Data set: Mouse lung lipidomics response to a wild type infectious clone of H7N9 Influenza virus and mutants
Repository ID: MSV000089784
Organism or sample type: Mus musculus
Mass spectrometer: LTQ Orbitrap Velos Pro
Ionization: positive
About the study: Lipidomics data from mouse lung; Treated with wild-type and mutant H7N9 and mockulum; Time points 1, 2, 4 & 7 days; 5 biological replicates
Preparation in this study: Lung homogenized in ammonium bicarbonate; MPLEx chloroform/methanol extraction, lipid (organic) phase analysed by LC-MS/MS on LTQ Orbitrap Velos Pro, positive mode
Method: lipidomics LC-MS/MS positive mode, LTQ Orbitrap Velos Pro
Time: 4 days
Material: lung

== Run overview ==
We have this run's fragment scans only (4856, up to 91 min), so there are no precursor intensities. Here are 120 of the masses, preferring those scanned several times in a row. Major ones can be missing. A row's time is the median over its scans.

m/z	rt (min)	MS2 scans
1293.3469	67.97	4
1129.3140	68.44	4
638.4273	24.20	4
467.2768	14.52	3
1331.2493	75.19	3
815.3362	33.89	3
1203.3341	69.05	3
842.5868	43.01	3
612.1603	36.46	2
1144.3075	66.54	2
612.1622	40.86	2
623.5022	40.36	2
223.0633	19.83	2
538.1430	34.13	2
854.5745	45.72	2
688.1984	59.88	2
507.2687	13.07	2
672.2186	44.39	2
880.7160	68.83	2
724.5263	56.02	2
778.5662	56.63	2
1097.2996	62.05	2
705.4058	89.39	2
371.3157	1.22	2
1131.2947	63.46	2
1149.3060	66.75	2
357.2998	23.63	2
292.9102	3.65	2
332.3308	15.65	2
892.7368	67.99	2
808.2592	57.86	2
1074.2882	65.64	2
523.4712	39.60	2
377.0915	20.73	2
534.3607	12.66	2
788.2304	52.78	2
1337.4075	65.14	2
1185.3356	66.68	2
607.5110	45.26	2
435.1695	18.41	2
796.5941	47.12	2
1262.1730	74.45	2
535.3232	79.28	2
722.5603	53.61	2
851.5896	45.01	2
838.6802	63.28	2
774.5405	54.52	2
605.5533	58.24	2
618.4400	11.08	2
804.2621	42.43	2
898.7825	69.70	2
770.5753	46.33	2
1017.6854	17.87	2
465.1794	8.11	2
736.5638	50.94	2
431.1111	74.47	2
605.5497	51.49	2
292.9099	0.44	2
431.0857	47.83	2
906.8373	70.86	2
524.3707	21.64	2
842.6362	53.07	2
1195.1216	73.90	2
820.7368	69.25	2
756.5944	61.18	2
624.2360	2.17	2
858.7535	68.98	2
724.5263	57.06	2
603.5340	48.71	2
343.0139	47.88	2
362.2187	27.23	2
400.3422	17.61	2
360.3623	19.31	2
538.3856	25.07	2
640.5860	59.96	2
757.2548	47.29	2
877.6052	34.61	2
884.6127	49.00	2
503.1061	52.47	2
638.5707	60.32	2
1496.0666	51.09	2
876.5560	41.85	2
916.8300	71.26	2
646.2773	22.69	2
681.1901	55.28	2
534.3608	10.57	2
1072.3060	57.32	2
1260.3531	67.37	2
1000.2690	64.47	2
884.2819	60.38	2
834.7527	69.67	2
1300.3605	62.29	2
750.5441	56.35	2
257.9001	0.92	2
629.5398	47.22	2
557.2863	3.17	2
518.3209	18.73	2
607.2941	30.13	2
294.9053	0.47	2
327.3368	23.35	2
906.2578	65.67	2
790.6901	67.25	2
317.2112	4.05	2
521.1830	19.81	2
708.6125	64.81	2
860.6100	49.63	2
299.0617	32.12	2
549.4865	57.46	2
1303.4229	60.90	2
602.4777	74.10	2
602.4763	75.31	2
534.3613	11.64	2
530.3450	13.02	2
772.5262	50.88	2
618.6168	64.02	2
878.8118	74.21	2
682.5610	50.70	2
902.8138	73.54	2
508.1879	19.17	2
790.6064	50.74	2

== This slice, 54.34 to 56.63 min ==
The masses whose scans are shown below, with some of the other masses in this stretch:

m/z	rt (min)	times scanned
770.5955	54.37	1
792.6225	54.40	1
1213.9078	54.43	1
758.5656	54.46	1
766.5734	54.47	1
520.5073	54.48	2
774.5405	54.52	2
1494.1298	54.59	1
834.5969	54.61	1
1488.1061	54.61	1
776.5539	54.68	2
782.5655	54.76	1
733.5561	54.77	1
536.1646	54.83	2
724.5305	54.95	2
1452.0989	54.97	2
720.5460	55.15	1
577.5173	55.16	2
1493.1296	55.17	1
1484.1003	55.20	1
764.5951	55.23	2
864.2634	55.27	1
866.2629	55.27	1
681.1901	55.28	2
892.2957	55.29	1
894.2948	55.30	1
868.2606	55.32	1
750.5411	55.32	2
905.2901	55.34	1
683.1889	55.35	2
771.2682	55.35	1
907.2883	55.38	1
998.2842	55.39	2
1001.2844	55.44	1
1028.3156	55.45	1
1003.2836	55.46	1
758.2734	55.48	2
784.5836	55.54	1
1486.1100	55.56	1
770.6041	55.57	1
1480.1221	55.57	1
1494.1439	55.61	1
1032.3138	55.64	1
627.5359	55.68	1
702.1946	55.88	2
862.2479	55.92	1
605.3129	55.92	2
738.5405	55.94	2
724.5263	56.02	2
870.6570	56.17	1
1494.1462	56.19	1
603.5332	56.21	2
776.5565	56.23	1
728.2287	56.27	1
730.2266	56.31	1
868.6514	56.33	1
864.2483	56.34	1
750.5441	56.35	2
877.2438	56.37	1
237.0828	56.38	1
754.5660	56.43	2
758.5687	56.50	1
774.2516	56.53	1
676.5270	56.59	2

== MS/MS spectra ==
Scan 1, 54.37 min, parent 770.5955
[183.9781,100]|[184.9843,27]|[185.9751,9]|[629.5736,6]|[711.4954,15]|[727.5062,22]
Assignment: Best ion formula, uncertain: C44H83NO7P+. What was isolated is the M+2 isotope of that ion.

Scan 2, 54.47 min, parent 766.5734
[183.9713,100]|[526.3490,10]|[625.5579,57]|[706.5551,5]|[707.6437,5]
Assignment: Best ion formula, uncertain: C44H81NO7P+. A better scan would help confirm this. Much of the strong signal is not assigned to this ion.

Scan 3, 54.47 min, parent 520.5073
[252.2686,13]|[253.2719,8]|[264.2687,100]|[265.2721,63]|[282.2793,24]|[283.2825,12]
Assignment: Cer 18:1;O2/16:0, C34H67NO3, [M+H-H2O]+; ceramide by its class-specific fragments.
Annotated peaks: m/z 282.2793 C18H36NO+; m/z 264.2687 C18H34N+; m/z 252.2686 C17H34N+

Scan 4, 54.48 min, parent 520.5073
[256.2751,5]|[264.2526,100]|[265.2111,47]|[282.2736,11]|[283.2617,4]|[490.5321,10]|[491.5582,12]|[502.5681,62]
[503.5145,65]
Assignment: The ion is C34H66NO2+. A better scan would help confirm this. Much of the strong signal is not assigned to this ion.

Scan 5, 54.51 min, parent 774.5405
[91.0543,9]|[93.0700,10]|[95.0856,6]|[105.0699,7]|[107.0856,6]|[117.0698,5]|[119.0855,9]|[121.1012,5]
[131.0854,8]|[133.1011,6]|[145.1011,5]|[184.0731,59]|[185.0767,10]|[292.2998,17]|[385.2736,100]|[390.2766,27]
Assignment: The ion is C45H77NO7P+. Estimated probability 1.00. Class: Glycerophospholipids.
Annotated peaks: m/z 390.2766 C20H41NO4P+; m/z 385.2736 C25H37O3+; m/z 292.2998 C20H38N+; m/z 184.0731 C5H15NO4P+; m/z 145.1011 C11H13+; m/z 133.1011 C10H13+; m/z 131.0854 C10H11+; m/z 121.1012 C9H13+; m/z 119.0855 C9H11+; m/z 117.0698 C9H9+; m/z 107.0856 C8H11+; m/z 105.0699 C8H9+; m/z 95.0856 C7H11+; m/z 93.0700 C7H9+; m/z 91.0543 C7H7+

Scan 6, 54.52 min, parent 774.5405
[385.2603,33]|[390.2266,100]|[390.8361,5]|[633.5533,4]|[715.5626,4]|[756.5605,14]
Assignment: The ion is C45H77NO7P+. A better scan would help confirm this.

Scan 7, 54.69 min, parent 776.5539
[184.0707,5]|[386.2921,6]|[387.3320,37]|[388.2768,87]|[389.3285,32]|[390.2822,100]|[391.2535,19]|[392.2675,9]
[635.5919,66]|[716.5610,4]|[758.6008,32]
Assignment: Best ion formula, uncertain: C45H79NO7P+. A better scan would help confirm this.

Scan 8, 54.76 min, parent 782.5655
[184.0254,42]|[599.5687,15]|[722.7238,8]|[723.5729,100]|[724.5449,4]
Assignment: Best ion formula, uncertain: C42H82NNaO8P+. A better scan would help confirm this.

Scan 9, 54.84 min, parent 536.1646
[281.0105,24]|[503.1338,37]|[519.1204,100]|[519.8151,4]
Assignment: Likely siloxane background ion. A better scan would help confirm this. Estimated probability 0.93.

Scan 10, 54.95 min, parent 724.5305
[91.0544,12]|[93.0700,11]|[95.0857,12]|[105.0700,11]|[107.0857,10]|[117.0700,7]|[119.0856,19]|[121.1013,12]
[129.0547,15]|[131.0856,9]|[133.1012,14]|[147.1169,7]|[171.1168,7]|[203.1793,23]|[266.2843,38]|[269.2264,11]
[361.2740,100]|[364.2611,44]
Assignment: The ion is C41H75NO7P+. Estimated probability 1.00. Class: Glycerophospholipids.
Annotated peaks: m/z 364.2611 C18H39NO4P+; m/z 361.2740 C23H37O3+; m/z 269.2264 C20H29+; m/z 266.2843 C18H36N+; m/z 203.1793 C15H23+; m/z 171.1168 C13H15+; m/z 147.1169 C11H15+; m/z 133.1012 C10H13+; m/z 131.0856 C10H11+; m/z 129.0547 C6H9O3+; m/z 121.1013 C9H13+; m/z 119.0856 C9H11+; m/z 117.0700 C9H9+; m/z 107.0857 C8H11+; m/z 105.0700 C8H9+; m/z 95.0857 C7H11+; m/z 93.0700 C7H9+; m/z 91.0544 C7H7+

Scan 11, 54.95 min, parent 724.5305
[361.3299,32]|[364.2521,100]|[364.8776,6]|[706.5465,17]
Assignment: The ion is C41H75NO7P+. Estimated probability 0.95. Class: Glycerophospholipids. A better scan would help confirm this.
Annotated peaks: m/z 361.3299 C21H45O4+

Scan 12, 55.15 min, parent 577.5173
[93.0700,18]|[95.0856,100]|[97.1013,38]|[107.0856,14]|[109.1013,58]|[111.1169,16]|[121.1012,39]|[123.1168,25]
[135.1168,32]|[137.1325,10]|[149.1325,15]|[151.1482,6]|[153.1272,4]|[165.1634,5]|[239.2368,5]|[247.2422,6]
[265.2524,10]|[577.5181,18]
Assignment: The ion is C37H69O4+. Estimated probability 1.00. Class: Glycerolipids.
Annotated peaks: m/z 577.5181 C37H69O4+ precursor; m/z 265.2524 C18H33O+; m/z 247.2422 C18H31+; m/z 239.2368 C16H31O+; m/z 165.1634 C12H21+; m/z 153.1272 C10H17O+; m/z 151.1482 C11H19+; m/z 149.1325 C11H17+; m/z 137.1325 C10H17+; m/z 135.1168 C10H15+; m/z 123.1168 C9H15+; m/z 121.1012 C9H13+; m/z 111.1169 C8H15+; m/z 109.1013 C8H13+; m/z 107.0856 C8H11+; m/z 97.1013 C7H13+; m/z 95.0856 C7H11+; m/z 93.0700 C7H9+

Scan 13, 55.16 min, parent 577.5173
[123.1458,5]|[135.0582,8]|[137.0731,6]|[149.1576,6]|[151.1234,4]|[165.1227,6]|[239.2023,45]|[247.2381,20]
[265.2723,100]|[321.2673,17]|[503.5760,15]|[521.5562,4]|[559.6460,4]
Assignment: The ion is C37H69O4+. A better scan would help confirm this.

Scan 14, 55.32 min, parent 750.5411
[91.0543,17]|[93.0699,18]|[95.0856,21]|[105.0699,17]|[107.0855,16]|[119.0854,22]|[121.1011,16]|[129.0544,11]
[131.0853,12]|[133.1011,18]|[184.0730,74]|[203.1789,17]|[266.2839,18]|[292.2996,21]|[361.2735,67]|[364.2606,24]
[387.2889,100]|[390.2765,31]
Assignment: The ion is C43H77NO7P+. Estimated probability 1.00. Class: Glycerophospholipids.
Annotated peaks: m/z 390.2765 C20H41NO4P+; m/z 387.2889 C25H39O3+; m/z 364.2606 C18H39NO4P+; m/z 361.2735 C23H37O3+; m/z 292.2996 C20H38N+; m/z 266.2839 C18H36N+; m/z 203.1789 C15H23+; m/z 184.0730 C5H15NO4P+; m/z 133.1011 C10H13+; m/z 131.0853 C10H11+; m/z 129.0544 C6H9O3+; m/z 121.1011 C9H13+; m/z 119.0854 C9H11+; m/z 107.0855 C8H11+; m/z 105.0699 C8H9+; m/z 95.0856 C7H11+; m/z 93.0699 C7H9+; m/z 91.0543 C7H7+

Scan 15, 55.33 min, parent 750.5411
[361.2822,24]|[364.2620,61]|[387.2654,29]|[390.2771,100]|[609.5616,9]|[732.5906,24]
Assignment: Best ion formula, uncertain: C43H77NO7P+. Estimated probability 0.79. Class: Glycerophospholipids.
Annotated peaks: m/z 609.5616 C42H73O2+; m/z 390.2771 C20H41NO4P+; m/z 387.2654 C21H40O4P+

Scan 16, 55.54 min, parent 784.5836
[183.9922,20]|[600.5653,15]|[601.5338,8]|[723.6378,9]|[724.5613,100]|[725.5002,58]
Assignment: A weak lead: PC 34:0, C42H84NO8P, [M+Na]+. Another ion of the same compound would help confirm this. Estimated probability 0.62.
Annotated peaks: m/z 724.5613 C40H80NNaO6P+

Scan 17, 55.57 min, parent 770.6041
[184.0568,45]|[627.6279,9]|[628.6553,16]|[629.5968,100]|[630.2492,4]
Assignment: Best ion formula, uncertain: C44H85NO7P+. Estimated probability 0.70. Class: Glycerophospholipids. A better scan would help confirm this.
Annotated peaks: m/z 629.5968 C39H82O3P+; m/z 627.6279 C40H83O4+

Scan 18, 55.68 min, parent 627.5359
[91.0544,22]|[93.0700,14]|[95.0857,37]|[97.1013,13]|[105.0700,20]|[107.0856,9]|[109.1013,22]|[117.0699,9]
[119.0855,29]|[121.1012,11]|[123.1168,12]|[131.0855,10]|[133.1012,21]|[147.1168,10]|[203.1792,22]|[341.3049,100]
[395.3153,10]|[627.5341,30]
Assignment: C41H71O4+; most likely C41H72O5 as [M+H-H2O]+. No structure assigned. Estimated probability 0.95. Class: Glycerolipids.
Annotated peaks: m/z 627.5341 C41H71O4+ precursor; m/z 395.3153 C24H43O4+; m/z 341.3049 C21H41O3+; m/z 203.1792 C15H23+; m/z 147.1168 C11H15+; m/z 133.1012 C10H13+; m/z 131.0855 C10H11+; m/z 123.1168 C9H15+; m/z 121.1012 C9H13+; m/z 119.0855 C9H11+; m/z 117.0699 C9H9+; m/z 109.1013 C8H13+; m/z 107.0856 C8H11+; m/z 105.0700 C8H9+; m/z 97.1013 C7H13+; m/z 95.0857 C7H11+; m/z 93.0700 C7H9+; m/z 91.0544 C7H7+

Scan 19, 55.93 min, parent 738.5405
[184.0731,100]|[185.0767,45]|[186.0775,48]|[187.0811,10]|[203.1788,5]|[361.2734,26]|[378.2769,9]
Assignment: ether phosphatidylcholine; PC O-34:5; C42H76NO7P; [M+H]+.
Annotated peaks: m/z 378.2769 C19H41NO4P+; m/z 361.2734 C23H37O3+; m/z 203.1788 C15H23+; m/z 184.0731 C5H15NO4P+

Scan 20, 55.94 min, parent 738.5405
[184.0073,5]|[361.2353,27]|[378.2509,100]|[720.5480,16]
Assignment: Best ion formula, uncertain: C42H77NO7P+. A better scan would help confirm this.

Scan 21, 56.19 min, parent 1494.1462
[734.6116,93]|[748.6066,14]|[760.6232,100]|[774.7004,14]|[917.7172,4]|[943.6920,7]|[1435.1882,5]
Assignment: Best ion formula, uncertain: C80H164N2NaO16P2+. Another ion of the same compound would help confirm this. Much of the strong signal is not assigned to this ion.

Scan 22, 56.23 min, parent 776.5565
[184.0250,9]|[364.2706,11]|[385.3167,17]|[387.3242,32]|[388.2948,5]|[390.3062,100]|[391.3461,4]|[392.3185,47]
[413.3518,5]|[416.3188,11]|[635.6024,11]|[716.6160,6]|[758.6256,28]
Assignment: The ion is C45H79NO7P+. Estimated probability 0.92. Class: Glycerophospholipids. A better scan would help confirm this.
Annotated peaks: m/z 635.6024 C44H77NO+•; m/z 387.3242 C26H43O2+

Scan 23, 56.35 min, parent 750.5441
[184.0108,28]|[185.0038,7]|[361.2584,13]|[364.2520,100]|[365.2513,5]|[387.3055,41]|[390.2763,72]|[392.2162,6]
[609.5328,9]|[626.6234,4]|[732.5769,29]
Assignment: Probably PE O-38:6, C43H76NO7P, as [M+H]+. Estimated probability 0.79.
Annotated peaks: m/z 390.2763 C20H41NO4P+; m/z 387.3055 C29H39+

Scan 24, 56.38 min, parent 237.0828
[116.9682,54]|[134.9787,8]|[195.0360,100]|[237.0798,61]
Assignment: Likely inorganic or metal-containing ion. Estimated probability 0.93.

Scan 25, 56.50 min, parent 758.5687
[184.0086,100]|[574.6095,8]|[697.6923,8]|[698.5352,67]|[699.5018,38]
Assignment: Best ion formula, uncertain: C42H81NO8P+. A better scan would help confirm this.

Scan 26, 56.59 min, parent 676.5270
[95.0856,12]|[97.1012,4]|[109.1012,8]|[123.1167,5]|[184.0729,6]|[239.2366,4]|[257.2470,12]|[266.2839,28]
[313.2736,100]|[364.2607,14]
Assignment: C37H75NO7P+; most likely C37H74NO7P as [M+H]+. No structure assigned. Estimated probability 0.97. Class: Glycerophospholipids.
Annotated peaks: m/z 364.2607 C18H39NO4P+; m/z 313.2736 C19H37O3+; m/z 266.2839 C18H36N+; m/z 257.2470 C16H33O2+; m/z 239.2366 C16H31O+; m/z 184.0729 C5H15NO4P+; m/z 123.1167 C9H15+; m/z 109.1012 C8H13+; m/z 97.1012 C7H13+; m/z 95.0856 C7H11+

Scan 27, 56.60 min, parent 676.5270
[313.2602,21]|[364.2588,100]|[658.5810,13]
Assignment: The ion is C37H75NO7P+.

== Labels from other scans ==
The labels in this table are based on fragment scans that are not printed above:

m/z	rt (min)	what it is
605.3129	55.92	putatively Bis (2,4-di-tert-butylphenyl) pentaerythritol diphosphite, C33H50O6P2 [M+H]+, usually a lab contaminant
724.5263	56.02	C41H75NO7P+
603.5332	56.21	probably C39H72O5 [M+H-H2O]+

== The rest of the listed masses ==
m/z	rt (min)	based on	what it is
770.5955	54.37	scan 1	perhaps an isotope peak of C44H83NO7P+
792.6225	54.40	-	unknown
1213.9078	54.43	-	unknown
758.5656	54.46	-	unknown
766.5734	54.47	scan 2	tentatively C44H81NO7P+ (the spectrum may be mixed)
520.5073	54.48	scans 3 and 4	Cer 18:1;O2/16:0, C34H67NO3 [M+H-H2O]+
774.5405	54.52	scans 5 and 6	C45H77NO7P+
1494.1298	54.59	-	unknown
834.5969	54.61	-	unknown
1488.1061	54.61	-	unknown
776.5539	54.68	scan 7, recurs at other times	tentatively C45H79NO7P+ (perhaps background, or a peak's tail)
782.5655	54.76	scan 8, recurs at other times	tentatively C42H82NNaO8P+ (perhaps background, or a peak's tail)
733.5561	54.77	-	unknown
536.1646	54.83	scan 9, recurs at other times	probably a siloxane background ion (perhaps background, or a peak's tail)
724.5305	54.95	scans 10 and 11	C41H75NO7P+
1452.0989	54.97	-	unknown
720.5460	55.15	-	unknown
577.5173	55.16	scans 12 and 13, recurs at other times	C37H69O4+ (perhaps background, or a peak's tail)
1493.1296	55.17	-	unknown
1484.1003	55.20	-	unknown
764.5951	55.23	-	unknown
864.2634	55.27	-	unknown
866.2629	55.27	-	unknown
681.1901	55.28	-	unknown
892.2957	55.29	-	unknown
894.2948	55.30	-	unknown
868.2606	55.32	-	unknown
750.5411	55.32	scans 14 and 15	C43H77NO7P+
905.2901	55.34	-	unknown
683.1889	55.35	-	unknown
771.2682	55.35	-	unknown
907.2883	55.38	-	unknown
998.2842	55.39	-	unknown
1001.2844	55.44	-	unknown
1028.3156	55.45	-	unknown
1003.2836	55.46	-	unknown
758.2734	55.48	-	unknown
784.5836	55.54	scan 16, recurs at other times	tentatively PC 34:0, C42H84NO8P [M+Na]+ (perhaps background, or a peak's tail)
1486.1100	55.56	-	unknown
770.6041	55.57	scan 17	tentatively C44H85NO7P+
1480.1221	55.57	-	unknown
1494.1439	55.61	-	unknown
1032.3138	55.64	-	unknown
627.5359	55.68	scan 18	probably C41H72O5 [M+H-H2O]+
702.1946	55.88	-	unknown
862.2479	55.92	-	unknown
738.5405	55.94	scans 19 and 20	PC O-34:5, C42H76NO7P [M+H]+
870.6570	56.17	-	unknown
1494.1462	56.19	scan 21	tentatively C80H164N2NaO16P2+ (the spectrum may be mixed)
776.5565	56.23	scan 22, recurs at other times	probably C45H79NO7P+ (perhaps background, or a peak's tail)
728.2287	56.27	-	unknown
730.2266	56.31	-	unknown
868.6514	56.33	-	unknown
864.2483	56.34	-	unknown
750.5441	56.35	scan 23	likely PE O-38:6, C43H76NO7P [M+H]+
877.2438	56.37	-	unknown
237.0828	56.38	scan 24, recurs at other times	probably an inorganic or metal-containing ion (perhaps background, or a peak's tail)
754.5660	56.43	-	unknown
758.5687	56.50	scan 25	tentatively C42H81NO8P+
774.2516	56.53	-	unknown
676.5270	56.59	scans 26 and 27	probably C37H74NO7P [M+H]+